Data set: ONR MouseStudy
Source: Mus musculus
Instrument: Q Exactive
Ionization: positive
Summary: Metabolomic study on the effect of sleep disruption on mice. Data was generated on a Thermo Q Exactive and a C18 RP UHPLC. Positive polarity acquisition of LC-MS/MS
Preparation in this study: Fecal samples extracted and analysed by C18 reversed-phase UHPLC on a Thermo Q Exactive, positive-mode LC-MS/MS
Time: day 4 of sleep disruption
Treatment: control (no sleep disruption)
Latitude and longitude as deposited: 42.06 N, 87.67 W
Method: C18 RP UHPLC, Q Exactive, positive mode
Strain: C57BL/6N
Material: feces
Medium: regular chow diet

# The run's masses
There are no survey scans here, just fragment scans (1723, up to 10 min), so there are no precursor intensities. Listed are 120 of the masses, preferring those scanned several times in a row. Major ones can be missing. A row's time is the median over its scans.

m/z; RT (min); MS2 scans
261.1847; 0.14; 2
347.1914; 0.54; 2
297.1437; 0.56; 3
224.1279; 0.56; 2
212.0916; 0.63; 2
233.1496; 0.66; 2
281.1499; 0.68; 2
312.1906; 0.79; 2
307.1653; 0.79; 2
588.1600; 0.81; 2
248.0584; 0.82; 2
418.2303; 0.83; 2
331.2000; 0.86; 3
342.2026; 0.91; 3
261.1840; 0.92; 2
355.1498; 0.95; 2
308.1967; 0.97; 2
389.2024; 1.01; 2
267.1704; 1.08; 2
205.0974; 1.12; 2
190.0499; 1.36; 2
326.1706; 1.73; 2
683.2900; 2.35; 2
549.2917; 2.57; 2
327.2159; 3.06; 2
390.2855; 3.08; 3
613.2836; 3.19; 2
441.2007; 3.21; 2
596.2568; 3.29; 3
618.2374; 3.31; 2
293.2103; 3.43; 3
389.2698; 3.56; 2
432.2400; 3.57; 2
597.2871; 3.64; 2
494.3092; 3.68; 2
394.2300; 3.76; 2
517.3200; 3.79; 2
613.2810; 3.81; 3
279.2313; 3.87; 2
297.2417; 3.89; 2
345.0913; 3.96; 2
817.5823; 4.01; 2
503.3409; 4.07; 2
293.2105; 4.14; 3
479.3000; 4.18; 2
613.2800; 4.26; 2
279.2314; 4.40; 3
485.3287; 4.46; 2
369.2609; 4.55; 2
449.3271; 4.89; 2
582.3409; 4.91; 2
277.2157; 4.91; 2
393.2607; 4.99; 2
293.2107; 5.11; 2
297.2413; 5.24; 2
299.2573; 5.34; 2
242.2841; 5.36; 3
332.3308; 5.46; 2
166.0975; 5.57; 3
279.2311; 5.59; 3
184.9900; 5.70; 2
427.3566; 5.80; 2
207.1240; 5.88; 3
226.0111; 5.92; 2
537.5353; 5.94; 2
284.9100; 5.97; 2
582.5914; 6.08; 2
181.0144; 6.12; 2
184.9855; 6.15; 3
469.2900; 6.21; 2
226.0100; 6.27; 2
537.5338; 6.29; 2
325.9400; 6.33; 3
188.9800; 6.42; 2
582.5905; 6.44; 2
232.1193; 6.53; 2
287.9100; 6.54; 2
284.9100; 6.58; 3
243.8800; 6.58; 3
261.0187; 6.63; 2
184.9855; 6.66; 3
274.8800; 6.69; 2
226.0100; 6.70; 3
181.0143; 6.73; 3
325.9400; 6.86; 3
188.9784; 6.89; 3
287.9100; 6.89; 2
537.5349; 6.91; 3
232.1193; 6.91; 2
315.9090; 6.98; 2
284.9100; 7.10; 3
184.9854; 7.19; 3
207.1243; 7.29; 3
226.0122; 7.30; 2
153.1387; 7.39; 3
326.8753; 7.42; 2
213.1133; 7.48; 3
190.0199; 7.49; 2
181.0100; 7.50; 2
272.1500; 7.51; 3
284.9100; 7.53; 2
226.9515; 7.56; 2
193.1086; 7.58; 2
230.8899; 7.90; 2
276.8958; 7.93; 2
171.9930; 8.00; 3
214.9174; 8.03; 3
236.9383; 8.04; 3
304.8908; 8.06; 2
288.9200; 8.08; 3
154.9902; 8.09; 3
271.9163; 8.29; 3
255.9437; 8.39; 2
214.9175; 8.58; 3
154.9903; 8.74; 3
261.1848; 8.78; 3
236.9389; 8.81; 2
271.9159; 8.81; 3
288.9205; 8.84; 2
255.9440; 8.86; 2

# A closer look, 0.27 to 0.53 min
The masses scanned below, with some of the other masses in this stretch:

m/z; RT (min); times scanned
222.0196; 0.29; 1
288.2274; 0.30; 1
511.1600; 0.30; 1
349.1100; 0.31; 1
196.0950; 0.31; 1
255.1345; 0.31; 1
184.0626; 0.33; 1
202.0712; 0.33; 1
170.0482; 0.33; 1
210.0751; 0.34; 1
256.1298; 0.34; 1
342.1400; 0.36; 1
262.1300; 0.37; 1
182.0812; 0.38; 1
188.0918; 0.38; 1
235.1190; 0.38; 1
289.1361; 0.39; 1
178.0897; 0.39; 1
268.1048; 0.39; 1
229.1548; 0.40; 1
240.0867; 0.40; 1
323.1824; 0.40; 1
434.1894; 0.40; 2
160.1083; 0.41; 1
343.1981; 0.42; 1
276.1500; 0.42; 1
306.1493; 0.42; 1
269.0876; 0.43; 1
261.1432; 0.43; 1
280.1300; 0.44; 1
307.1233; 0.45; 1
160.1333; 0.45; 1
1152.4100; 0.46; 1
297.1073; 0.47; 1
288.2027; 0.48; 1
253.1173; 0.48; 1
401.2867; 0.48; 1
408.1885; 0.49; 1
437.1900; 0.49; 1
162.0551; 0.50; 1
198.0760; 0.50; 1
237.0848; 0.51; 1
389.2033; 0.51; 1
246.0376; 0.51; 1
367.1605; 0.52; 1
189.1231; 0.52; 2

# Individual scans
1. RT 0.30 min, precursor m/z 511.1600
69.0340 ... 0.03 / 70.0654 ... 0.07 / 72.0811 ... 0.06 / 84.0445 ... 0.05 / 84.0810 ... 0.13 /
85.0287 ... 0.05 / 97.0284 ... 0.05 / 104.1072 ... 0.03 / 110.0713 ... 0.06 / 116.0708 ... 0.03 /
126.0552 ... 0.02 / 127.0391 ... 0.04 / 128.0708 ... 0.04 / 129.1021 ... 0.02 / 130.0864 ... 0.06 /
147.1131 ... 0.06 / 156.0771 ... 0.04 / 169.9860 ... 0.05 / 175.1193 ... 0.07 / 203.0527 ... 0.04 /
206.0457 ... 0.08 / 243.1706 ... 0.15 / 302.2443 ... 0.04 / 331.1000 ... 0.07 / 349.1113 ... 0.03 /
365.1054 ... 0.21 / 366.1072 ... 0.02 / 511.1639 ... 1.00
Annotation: Neutral losses: C6H10O4 to 365.1054. Low-mass fragments fit 116.0708 C5H10NO2+, 104.1072 C5H14NO+, 85.0287 C4H5O2+, 84.0810 C5H10N+, 84.0445 C4H6NO+, 72.0811 C4H10N+, 70.0654 C4H8N+. Possible markers: 104.1072 (choline), 84.0810 (lysine or pipecolate immonium), 84.0445 (glutamate or glutamine fragment).

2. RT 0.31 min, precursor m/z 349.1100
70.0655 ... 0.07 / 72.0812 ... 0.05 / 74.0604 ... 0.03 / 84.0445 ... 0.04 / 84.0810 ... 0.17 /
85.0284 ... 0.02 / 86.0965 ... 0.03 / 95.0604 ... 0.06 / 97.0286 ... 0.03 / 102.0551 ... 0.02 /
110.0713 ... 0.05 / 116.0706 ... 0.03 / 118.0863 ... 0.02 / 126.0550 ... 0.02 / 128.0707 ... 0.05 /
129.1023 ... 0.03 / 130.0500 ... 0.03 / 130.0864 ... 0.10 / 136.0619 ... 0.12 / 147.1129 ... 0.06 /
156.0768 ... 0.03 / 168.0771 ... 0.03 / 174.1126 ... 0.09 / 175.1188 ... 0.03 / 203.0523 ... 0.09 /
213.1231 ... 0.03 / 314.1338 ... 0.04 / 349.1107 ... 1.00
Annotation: Neutral losses: C6H10O4 to 203.0523. Low-mass fragments fit 130.0500 C5H8NO3+, 118.0863 C5H12NO2+, 116.0706 C5H10NO2+, 102.0551 C4H8NO2+, 95.0604 C5H7N2+, 86.0965 C5H12N+, 85.0284 C4H5O2+, 84.0810 C5H10N+, 84.0445 C4H6NO+, 74.0604 C3H8NO+, 72.0812 C4H10N+, 70.0655 C4H8N+. Possible markers: 86.0965 (leucine or isoleucine immonium), 84.0810 (lysine or pipecolate immonium), 84.0445 (glutamate or glutamine fragment).

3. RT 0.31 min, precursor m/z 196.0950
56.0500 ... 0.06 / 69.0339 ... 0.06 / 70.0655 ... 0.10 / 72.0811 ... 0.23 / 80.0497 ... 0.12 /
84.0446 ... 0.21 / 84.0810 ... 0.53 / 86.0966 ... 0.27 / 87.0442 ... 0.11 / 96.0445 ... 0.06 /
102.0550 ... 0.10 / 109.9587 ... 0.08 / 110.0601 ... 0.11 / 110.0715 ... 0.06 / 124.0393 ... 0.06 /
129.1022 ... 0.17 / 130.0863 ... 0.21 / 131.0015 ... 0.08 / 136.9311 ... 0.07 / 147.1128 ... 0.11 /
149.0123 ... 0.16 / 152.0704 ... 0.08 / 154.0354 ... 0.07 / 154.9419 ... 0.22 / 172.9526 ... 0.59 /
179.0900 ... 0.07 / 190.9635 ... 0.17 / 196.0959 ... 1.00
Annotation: Best ion formula, uncertain: C8H15NNaO3+. Another ion of the same compound would help confirm this. Estimated probability 0.76.
Assigned peaks: 56.0500 C3H6N+ | 69.0339 C4H5O+ | 70.0655 C4H8N+ | 72.0811 C4H10N+ | 80.0497 C5H6N+ | 84.0446 C4H6NO+ | 84.0810 C5H10N+ | 86.0966 C5H12N+ | 87.0442 C4H7O2+ | 96.0445 C5H6NO+ | 102.0550 C4H8NO2+ | 110.0601 C6H8NO+ | 130.0863 C6H12NO2+ | 196.0959 precursor

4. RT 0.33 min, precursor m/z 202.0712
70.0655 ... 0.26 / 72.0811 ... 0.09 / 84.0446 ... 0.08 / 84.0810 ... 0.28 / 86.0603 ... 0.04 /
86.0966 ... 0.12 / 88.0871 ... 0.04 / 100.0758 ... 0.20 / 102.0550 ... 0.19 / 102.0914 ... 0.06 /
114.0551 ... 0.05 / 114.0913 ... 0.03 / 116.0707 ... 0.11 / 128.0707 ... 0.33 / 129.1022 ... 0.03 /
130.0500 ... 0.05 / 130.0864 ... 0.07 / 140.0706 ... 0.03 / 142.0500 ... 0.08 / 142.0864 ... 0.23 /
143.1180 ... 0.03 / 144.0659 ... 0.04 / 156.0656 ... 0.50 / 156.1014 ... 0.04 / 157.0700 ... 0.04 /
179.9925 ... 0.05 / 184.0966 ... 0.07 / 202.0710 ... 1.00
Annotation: The ion is C8H12NO5+. Estimated probability 0.99.
Assigned peaks: 70.0655 C4H8N+ | 72.0811 C4H10N+ | 84.0446 C4H6NO+ | 84.0810 C5H10N+ | 86.0603 C4H8NO+ | 86.0966 C5H12N+ | 100.0758 C5H10NO+ | 102.0550 C4H8NO2+ | 102.0914 C5H12NO+ | 114.0551 C5H8NO2+ | 114.0913 C6H12NO+ | 116.0707 C5H10NO2+ | 128.0707 C6H10NO2+ | 130.0500 C5H8NO3+ | 130.0864 C6H12NO2+ | 140.0706 C7H10NO2+ | 142.0500 C6H8NO3+ | 144.0659 C6H10NO3+ | 156.0656 C7H10NO3+ | 202.0710 precursor

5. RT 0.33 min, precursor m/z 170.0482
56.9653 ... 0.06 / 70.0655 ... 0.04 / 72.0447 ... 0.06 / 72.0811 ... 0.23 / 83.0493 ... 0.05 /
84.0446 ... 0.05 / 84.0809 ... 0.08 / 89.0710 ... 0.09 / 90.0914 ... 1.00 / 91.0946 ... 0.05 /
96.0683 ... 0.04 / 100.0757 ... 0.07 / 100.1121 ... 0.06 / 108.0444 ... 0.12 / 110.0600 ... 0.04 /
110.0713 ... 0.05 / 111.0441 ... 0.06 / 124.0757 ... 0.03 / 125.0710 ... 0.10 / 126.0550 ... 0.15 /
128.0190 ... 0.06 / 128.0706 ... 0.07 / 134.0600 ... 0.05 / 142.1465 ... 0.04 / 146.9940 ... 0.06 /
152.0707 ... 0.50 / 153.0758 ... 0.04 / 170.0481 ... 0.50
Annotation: C4H12NO4S+; most likely C4H11NO4S as [M+H]+. No structure assigned. Estimated probability 0.91. Class: Organic sulfuric acids and derivatives.
Assigned peaks: 70.0655 C4H8N+ | 72.0447 C3H6NO+ | 72.0811 C4H10N+ | 84.0446 C4H6NO+ | 90.0914 C4H12NO+ | 170.0481 precursor

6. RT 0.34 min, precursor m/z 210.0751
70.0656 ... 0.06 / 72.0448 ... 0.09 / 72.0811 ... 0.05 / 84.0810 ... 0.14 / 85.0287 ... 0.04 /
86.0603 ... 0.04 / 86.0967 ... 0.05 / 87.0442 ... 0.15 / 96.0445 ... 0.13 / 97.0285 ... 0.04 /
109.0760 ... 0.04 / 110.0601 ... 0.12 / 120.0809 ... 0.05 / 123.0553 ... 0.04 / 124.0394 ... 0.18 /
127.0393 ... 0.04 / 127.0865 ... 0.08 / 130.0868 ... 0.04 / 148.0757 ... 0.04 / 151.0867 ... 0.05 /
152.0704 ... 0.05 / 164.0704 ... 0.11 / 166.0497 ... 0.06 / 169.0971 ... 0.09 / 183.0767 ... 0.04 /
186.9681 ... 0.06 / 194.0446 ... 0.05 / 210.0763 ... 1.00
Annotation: The ion is C10H12NO4+. Estimated probability 0.99.
Assigned peaks: 70.0656 C4H8N+ | 72.0448 C3H6NO+ | 85.0287 C4H5O2+ | 86.0603 C4H8NO+ | 87.0442 C4H7O2+ | 96.0445 C5H6NO+ | 97.0285 C5H5O2+ | 110.0601 C6H8NO+ | 120.0809 C8H10N+ | 124.0394 C6H6NO2+ | 127.0393 C6H7O3+ | 148.0757 C9H10NO+ | 152.0704 C8H10NO2+ | 164.0704 C9H10NO2+ | 166.0497 C8H8NO3+ | 194.0446 C9H8NO4+ | 210.0763 precursor

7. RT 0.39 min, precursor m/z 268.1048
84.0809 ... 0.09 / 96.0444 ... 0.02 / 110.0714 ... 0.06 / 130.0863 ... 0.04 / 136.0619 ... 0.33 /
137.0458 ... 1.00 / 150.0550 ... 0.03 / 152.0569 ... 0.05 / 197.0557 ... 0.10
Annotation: Likely Adenosine, Nc1ncnc2c1ncn2C1OC(CO)C(O)C1O (C10H13N5O4, [M+H]+). Estimated probability 0.70. Class: Purine nucleosides.
Assigned peaks: 84.0809 C5H10N+ | 110.0714 C5H8N3+ | 130.0863 C6H12NO2+ | 136.0619 C5H6N5+ protonated adenine | 137.0458 C5H5N4O+ | 152.0569 C5H6N5O+ | 197.0557 C8H9N2O4+
Ranked candidates for C10H13N5O4 [M+H]+: Adenosine, Nc1ncnc2c1ncn2C1OC(CO)C(O)C1O, p=0.70 | other, p=0.30

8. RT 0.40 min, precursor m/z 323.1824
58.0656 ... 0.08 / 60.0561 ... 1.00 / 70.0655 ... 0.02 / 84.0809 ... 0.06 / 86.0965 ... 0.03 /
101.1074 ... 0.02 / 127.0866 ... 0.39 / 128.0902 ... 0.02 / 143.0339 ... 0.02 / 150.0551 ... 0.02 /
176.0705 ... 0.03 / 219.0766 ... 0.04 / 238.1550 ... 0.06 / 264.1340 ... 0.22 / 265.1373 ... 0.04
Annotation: Best ion formula, uncertain: C14H23N6O3+. Estimated probability 0.58.
Assigned peaks: 58.0656 C3H8N+ | 84.0809 C5H10N+ | 127.0866 C6H11N2O+ | 238.1550 C12H20N3O2+ | 264.1340 C13H18N3O3+

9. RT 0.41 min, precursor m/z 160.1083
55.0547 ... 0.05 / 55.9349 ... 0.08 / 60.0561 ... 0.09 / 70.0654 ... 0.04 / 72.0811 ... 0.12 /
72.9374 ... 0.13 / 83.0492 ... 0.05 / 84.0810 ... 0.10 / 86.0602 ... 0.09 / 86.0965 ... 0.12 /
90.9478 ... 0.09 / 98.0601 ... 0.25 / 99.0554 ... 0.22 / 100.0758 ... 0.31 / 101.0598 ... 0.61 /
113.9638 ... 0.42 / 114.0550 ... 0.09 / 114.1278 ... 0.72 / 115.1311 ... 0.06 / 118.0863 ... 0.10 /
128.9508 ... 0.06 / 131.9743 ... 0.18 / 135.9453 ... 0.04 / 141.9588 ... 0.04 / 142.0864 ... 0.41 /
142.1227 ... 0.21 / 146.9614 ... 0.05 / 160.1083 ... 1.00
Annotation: Best ion formula, uncertain: C6H14N3O2+.

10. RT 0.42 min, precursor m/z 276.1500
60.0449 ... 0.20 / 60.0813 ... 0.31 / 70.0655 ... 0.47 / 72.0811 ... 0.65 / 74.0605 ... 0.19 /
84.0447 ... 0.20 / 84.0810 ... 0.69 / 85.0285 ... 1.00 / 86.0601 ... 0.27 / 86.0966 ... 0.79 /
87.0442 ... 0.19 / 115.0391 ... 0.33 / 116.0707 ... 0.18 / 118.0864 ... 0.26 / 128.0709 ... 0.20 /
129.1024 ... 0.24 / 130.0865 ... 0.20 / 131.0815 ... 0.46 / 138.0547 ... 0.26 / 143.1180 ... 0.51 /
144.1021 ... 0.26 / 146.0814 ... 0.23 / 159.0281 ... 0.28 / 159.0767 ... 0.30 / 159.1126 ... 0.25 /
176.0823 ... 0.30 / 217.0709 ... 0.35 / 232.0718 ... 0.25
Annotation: Low-mass fragments fit 86.0966 C5H12N+, 84.0810 C5H10N+, 74.0605 C3H8NO+, 72.0811 C4H10N+, 70.0655 C4H8N+, 60.0813 C3H10N+, 60.0449 C2H6NO+. Possible markers: 86.0966 (leucine or isoleucine immonium), 84.0810 (lysine or pipecolate immonium), 70.0655 (proline immonium).

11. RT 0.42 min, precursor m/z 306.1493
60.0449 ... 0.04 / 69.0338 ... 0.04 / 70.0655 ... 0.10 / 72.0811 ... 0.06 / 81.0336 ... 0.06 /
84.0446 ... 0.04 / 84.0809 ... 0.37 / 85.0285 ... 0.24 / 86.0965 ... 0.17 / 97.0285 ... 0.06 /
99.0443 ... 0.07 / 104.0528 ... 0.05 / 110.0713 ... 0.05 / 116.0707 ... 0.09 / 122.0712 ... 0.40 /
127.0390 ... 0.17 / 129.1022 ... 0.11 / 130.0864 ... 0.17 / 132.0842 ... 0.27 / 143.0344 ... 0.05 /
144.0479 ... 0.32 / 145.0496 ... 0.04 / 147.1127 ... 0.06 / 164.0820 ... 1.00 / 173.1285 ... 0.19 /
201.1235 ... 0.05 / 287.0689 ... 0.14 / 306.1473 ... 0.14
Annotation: Low-mass fragments fit 116.0707 C5H10NO2+, 86.0965 C5H12N+, 85.0285 C4H5O2+, 84.0809 C5H10N+, 72.0811 C4H10N+, 70.0655 C4H8N+. Possible markers: 86.0965 (leucine or isoleucine immonium), 84.0809 (lysine or pipecolate immonium). Ranked ion formulas (unconfirmed): C12H24N3O4S+ 0.41.

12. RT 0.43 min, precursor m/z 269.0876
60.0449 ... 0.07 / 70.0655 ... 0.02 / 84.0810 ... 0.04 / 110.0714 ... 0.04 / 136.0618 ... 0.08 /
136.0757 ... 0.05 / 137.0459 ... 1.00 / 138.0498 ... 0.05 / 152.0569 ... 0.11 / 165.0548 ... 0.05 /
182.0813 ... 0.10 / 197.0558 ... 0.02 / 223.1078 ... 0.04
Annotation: Tentatively Inosine, O=c1nc[nH]c2c1ncn2C1OC(CO)C(O)C1O (C10H12N4O5, [M+H]+). Estimated probability 0.57.
Assigned peaks: 60.0449 C2H6NO+ | 110.0714 C5H8N3+ | 136.0757 C8H10NO+ | 137.0459 C5H5N4O+ | 152.0569 C7H8N2O2+• | 182.0813 C9H12NO3+
Ranked candidates for C10H12N4O5 [M+H]+: Inosine, O=c1nc[nH]c2c1ncn2C1OC(CO)C(O)C1O, p=0.57 | Allopurinol riboside, OCC1OC(n2ncc3c(O)ncnc32)C(O)C1O, p=0.17 | other, p=0.26

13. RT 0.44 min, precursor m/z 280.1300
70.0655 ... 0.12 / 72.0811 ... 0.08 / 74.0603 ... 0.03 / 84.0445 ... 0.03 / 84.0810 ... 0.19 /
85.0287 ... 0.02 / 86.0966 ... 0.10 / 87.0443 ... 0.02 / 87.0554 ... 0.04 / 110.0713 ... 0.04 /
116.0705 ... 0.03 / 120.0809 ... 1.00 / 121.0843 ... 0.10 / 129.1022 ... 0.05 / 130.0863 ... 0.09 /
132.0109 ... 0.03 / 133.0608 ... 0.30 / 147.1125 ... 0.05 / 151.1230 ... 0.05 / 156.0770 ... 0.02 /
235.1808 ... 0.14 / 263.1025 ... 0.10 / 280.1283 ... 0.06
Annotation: [M+H]+ of C13H17N3O4; a weak lead is Phe-Asn, NC(=O)CC(NC(=O)C(N)Cc1ccccc1)C(=O)O or something close to it. Estimated probability 0.59. Class: Carboxylic acids and derivatives.
Assigned peaks: 70.0655 C4H8N+ | 72.0811 C4H10N+ | 84.0810 C5H10N+ | 86.0966 C5H12N+ | 120.0809 C8H10N+ | 129.1022 C6H13N2O+ | 130.0863 C6H12NO2+ | 133.0608 C4H9N2O3+ | 151.1230 C9H15N2+ | 263.1025 C13H15N2O4+ | 280.1283 precursor

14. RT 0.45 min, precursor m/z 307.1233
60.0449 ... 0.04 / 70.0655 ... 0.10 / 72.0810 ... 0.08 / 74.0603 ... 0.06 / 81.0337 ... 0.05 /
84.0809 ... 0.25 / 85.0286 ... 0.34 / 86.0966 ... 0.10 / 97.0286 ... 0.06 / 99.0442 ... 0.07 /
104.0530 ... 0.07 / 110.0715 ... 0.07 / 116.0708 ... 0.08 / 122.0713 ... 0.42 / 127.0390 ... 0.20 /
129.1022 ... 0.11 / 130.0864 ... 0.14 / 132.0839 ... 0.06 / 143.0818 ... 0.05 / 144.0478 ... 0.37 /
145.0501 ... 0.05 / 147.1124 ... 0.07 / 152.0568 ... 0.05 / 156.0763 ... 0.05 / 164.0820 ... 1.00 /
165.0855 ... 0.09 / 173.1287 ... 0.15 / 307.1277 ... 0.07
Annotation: Best ion formula, uncertain: C14H19N4O2S+. A better scan would help confirm this. Estimated probability 0.66.
Assigned peaks: 60.0449 C2H6NO+ | 70.0655 C4H8N+ | 72.0810 C4H10N+ | 74.0603 C3H8NO+ | 81.0337 C5H5O+ | 84.0809 C5H10N+ | 85.0286 C4H5O2+ | 86.0966 C5H12N+ | 97.0286 C5H5O2+ | 99.0442 C5H7O2+ | 104.0530 C4H10NS+ | 110.0715 C5H8N3+ | 116.0708 C5H10NO2+ | 122.0713 C6H8N3+ | 129.1022 C6H13N2O+ | 130.0864 C6H12NO2+ | 132.0839 C6H14NS+ | 143.0818 C6H11N2O2+ | 144.0478 C6H10NOS+ | 147.1124 C6H15N2O2+ | 156.0763 C6H10N3O2+ | 164.0820 C8H10N3O+

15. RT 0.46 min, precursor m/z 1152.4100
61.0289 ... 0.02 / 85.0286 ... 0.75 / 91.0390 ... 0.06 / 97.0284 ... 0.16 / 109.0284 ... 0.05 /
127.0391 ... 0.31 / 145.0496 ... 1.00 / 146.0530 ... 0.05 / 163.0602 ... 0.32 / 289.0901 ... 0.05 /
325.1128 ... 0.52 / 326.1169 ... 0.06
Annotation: Low-mass fragments fit 91.0390 C3H7O3+, 85.0286 C4H5O2+.

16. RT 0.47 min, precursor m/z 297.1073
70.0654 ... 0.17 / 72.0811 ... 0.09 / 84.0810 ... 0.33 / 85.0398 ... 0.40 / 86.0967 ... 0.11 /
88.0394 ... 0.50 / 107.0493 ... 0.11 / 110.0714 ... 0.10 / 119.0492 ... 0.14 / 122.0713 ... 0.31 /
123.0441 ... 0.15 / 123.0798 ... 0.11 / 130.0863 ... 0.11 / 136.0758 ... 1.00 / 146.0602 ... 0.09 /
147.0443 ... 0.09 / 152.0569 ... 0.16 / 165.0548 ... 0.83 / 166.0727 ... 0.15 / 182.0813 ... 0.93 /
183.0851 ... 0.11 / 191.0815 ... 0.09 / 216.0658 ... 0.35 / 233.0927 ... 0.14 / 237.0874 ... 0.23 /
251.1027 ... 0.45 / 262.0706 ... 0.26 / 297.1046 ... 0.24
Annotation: Likely Aspartyltyrosine, NC(CC(=O)O)C(=O)NC(Cc1ccc(O)cc1)C(=O)O or a close isomer (C13H16N2O6, [M+H]+). Estimated probability 0.70. Class: Carboxylic acids and derivatives.
Assigned peaks: 70.0654 C4H8N+ | 72.0811 C4H10N+ | 84.0810 C5H10N+ | 85.0398 C3H5N2O+ | 86.0967 C5H12N+ | 88.0394 C3H6NO2+ | 107.0493 C7H7O+ | 119.0492 C8H7O+ | 123.0441 C7H7O2+ | 123.0798 C8H11O+ | 130.0863 C6H12NO2+ | 136.0758 C8H10NO+ | 146.0602 C9H8NO+ | 147.0443 C9H7O2+ | 152.0569 C7H8N2O2+• | 165.0548 C9H9O3+ | 166.0727 C8H10N2O2+• | 182.0813 C9H12NO3+ | 191.0815 C10H11N2O2+ | 216.0658 C12H10NO3+ | 233.0927 C12H13N2O3+ | 237.0874 C11H13N2O4+ | 251.1027 C12H15N2O4+ | 262.0706 C13H12NO5+

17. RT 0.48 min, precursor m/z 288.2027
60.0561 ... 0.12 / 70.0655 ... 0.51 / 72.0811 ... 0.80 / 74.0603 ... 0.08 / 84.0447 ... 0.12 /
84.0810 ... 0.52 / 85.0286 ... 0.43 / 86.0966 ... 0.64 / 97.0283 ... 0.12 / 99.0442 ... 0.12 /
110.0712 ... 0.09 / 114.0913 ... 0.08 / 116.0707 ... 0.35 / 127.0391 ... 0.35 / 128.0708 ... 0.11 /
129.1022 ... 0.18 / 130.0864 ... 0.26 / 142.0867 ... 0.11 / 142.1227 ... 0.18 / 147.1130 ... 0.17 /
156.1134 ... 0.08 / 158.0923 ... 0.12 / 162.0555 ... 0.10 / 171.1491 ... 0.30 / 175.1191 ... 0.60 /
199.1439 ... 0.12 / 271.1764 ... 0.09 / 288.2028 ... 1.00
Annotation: C12H26N5O3+; most likely C12H25N5O3 as [M+H]+. No structure assigned. Estimated probability 0.72.
Assigned peaks: 70.0655 C4H8N+ | 72.0811 C4H10N+ | 74.0603 C3H8NO+ | 84.0447 C4H6NO+ | 84.0810 C5H10N+ | 85.0286 C4H5O2+ | 86.0966 C5H12N+ | 97.0283 C5H5O2+ | 99.0442 C5H7O2+ | 110.0712 C5H8N3+ | 114.0913 C6H12NO+ | 116.0707 C5H10NO2+ | 127.0391 C6H7O3+ | 128.0708 C6H10NO2+ | 129.1022 C6H13N2O+ | 130.0864 C6H12NO2+ | 142.0867 C7H12NO2+ | 142.1227 C8H16NO+ | 147.1130 C6H15N2O2+ | 156.1134 C7H14N3O+ | 158.0923 C6H12N3O2+ | 171.1491 C9H19N2O+ | 175.1191 C6H15N4O2+ | 199.1439 C10H19N2O2+ | 271.1764 C12H23N4O3+ | 288.2028 precursor

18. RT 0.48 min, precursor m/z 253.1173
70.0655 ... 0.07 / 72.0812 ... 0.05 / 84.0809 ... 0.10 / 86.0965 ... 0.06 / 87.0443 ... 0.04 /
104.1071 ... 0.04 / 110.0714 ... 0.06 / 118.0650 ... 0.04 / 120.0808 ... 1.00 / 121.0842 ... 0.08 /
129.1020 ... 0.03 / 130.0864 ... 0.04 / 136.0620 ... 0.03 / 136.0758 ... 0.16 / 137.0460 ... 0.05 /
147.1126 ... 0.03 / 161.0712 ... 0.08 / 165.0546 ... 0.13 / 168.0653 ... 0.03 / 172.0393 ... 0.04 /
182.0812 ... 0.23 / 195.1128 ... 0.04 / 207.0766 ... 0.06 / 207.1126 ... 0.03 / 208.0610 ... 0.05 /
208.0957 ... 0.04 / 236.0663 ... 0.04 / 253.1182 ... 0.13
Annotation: [M+H]+ of C12H16N2O4; a weak lead is H-Phe-Ser-OH, NC(Cc1ccccc1)C(=O)NC(CO)C(=O)O or something close to it. Estimated probability 0.52.
Assigned peaks: 70.0655 C4H8N+ | 72.0812 C4H10N+ | 84.0809 C5H10N+ | 86.0965 C5H12N+ | 87.0443 C4H7O2+ | 118.0650 C8H8N+ | 120.0808 C8H10N+ | 130.0864 C6H12NO2+ | 136.0758 C8H10NO+ | 161.0712 C9H9N2O+ | 165.0546 C9H9O3+ | 172.0393 C10H6NO2+ | 182.0812 C9H12NO3+ | 207.0766 C10H11N2O3+ | 208.0610 C10H10NO4+ | 253.1182 precursor
Ranked candidates for C12H16N2O4 [M+H]+: H-Phe-Ser-OH, NC(Cc1ccccc1)C(=O)NC(CO)C(=O)O, p=0.40 | CC(N)C(=O)NC(Cc1ccc(O)cc1)C(=O)O, p=0.07 | other, p=0.53

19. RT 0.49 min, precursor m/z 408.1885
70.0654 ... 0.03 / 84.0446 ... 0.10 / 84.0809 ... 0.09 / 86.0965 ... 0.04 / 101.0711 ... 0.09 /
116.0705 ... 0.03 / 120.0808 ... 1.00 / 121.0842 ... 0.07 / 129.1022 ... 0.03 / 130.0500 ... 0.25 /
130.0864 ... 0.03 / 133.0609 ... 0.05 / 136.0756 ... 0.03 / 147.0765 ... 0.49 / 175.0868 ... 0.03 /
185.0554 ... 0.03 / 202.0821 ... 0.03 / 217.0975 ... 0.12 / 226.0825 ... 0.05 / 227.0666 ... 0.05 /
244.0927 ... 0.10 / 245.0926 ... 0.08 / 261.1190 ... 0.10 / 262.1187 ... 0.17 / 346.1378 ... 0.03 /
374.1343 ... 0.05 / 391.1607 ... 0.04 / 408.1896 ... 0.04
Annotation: Likely Phe-Asn-Gln, NC(=O)CCC(NC(=O)C(CC(N)=O)NC(=O)C(N)Cc1ccccc1)C(=O)O or a close isomer (C18H25N5O6, [M+H]+). Estimated probability 0.76.
Assigned peaks: 84.0446 C4H6NO+ | 84.0809 C5H10N+ | 86.0965 C5H12N+ | 101.0711 C4H9N2O+ | 120.0808 C8H10N+ | 130.0500 C5H8NO3+ | 133.0609 C4H9N2O3+ | 147.0765 C5H11N2O3+ | 217.0975 C12H13N2O2+ | 226.0825 C9H12N3O4+ | 227.0666 C9H11N2O5+ | 244.0927 C9H14N3O5+ | 245.0926 C13H13N2O3+ | 261.1190 C9H17N4O5+ | 262.1187 C13H16N3O3+ | 391.1607 C18H23N4O6+ | 408.1896 precursor

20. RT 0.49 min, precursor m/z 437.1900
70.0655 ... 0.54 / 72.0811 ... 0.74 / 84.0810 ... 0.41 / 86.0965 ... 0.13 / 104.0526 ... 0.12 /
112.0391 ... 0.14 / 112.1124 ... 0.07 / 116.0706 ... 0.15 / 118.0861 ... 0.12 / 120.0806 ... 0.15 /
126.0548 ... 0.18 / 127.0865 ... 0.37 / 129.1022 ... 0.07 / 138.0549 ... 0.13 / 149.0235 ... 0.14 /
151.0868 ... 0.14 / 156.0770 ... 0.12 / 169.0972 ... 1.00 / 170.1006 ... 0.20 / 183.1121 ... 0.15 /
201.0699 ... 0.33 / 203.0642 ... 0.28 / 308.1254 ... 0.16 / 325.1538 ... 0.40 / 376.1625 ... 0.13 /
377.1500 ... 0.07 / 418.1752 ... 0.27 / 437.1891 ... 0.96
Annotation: Low-mass fragments fit 120.0806 C8H10N+, 118.0861 C5H12NO2+, 116.0706 C5H10NO2+, 112.1124 C7H14N+, 112.0391 C5H6NO2+, 86.0965 C5H12N+, 84.0810 C5H10N+, 72.0811 C4H10N+, 70.0655 C4H8N+. Possible markers: 84.0810 (lysine or pipecolate immonium), 70.0655 (proline immonium). Ranked ion formulas (unconfirmed): C25H29N2O3S+ 0.10.

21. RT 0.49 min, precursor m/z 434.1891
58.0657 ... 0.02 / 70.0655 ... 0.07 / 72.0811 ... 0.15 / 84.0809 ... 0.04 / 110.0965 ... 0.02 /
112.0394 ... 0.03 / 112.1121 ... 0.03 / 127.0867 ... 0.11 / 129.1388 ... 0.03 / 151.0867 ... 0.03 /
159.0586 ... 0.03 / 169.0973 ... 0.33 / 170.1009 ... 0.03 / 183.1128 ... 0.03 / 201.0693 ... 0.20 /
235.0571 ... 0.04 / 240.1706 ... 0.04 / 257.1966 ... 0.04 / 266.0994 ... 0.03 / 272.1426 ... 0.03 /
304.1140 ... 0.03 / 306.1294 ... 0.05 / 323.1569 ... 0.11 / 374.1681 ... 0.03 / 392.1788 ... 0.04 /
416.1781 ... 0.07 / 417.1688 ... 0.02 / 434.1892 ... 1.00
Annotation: C17H32N5O4S2+; most likely C17H31N5O4S2 as [M+H]+. No structure assigned. Estimated probability 0.87.
Assigned peaks: 58.0657 C3H8N+ | 70.0655 C4H8N+ | 72.0811 C4H10N+ | 84.0809 C5H10N+ | 110.0965 C7H12N+ | 112.0394 C5H6NO2+ | 112.1121 C7H14N+ | 127.0867 C6H11N2O+ | 129.1388 C7H17N2+ | 151.0867 C8H11N2O+ | 159.0586 C6H11N2OS+ | 169.0973 C8H13N2O2+ | 183.1128 C9H15N2O2+ | 240.1706 C12H22N3O2+ | 257.1966 C12H25N4O2+ | 266.0994 C9H20N3O2S2+ | 272.1426 C12H22N3O2S+ | 323.1569 C12H27N4O2S2+ | 374.1681 C15H28N5O2S2+ | 392.1788 C15H30N5O3S2+ | 416.1781 C17H30N5O3S2+ | 434.1892 precursor

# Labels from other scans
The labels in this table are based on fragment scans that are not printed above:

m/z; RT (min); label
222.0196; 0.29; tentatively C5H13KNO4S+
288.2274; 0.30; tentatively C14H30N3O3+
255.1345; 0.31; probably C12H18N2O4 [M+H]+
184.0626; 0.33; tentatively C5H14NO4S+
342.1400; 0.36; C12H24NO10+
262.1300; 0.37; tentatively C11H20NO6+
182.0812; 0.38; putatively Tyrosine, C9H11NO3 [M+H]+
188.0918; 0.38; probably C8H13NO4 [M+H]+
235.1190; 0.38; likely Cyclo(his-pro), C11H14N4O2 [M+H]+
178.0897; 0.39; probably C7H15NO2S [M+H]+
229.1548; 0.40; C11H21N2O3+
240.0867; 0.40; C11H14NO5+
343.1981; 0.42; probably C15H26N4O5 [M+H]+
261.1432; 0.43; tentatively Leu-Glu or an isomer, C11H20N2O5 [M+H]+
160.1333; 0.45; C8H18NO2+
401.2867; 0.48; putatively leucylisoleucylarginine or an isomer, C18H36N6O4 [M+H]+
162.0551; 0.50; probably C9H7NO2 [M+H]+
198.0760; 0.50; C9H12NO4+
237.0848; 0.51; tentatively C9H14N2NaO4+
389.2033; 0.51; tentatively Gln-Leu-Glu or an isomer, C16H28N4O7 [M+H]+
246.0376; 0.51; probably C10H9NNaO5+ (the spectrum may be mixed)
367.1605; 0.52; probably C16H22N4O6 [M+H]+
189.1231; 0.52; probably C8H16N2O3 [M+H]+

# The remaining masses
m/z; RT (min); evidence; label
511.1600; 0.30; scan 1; unlabelled
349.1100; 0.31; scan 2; unlabelled
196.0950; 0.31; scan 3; tentatively C8H15NNaO3+
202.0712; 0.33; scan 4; C8H12NO5+
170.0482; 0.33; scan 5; probably C4H11NO4S [M+H]+
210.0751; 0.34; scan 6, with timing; C10H12NO4+, though it may just be [M+Na]+ of the molecule that gives 188.0918 (C8H13NO4)
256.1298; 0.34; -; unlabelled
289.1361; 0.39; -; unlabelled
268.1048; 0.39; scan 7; likely Adenosine, C10H13N5O4 [M+H]+
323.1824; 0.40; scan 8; tentatively C14H23N6O3+
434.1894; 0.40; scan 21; probably C17H31N5O4S2 [M+H]+
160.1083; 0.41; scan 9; tentatively C6H14N3O2+
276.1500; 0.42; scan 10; unlabelled
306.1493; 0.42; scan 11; unlabelled
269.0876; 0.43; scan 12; tentatively Inosine, C10H12N4O5 [M+H]+
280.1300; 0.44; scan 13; tentatively Phe-Asn or an isomer, C13H17N3O4 [M+H]+
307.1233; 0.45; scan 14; tentatively C14H19N4O2S+
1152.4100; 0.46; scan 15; unlabelled
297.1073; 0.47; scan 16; likely Aspartyltyrosine or an isomer, C13H16N2O6 [M+H]+
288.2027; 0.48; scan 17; probably C12H25N5O3 [M+H]+
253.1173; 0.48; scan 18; tentatively H-Phe-Ser-OH or an isomer, C12H16N2O4 [M+H]+
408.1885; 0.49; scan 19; likely Phe-Asn-Gln or an isomer, C18H25N5O6 [M+H]+
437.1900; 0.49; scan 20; unlabelled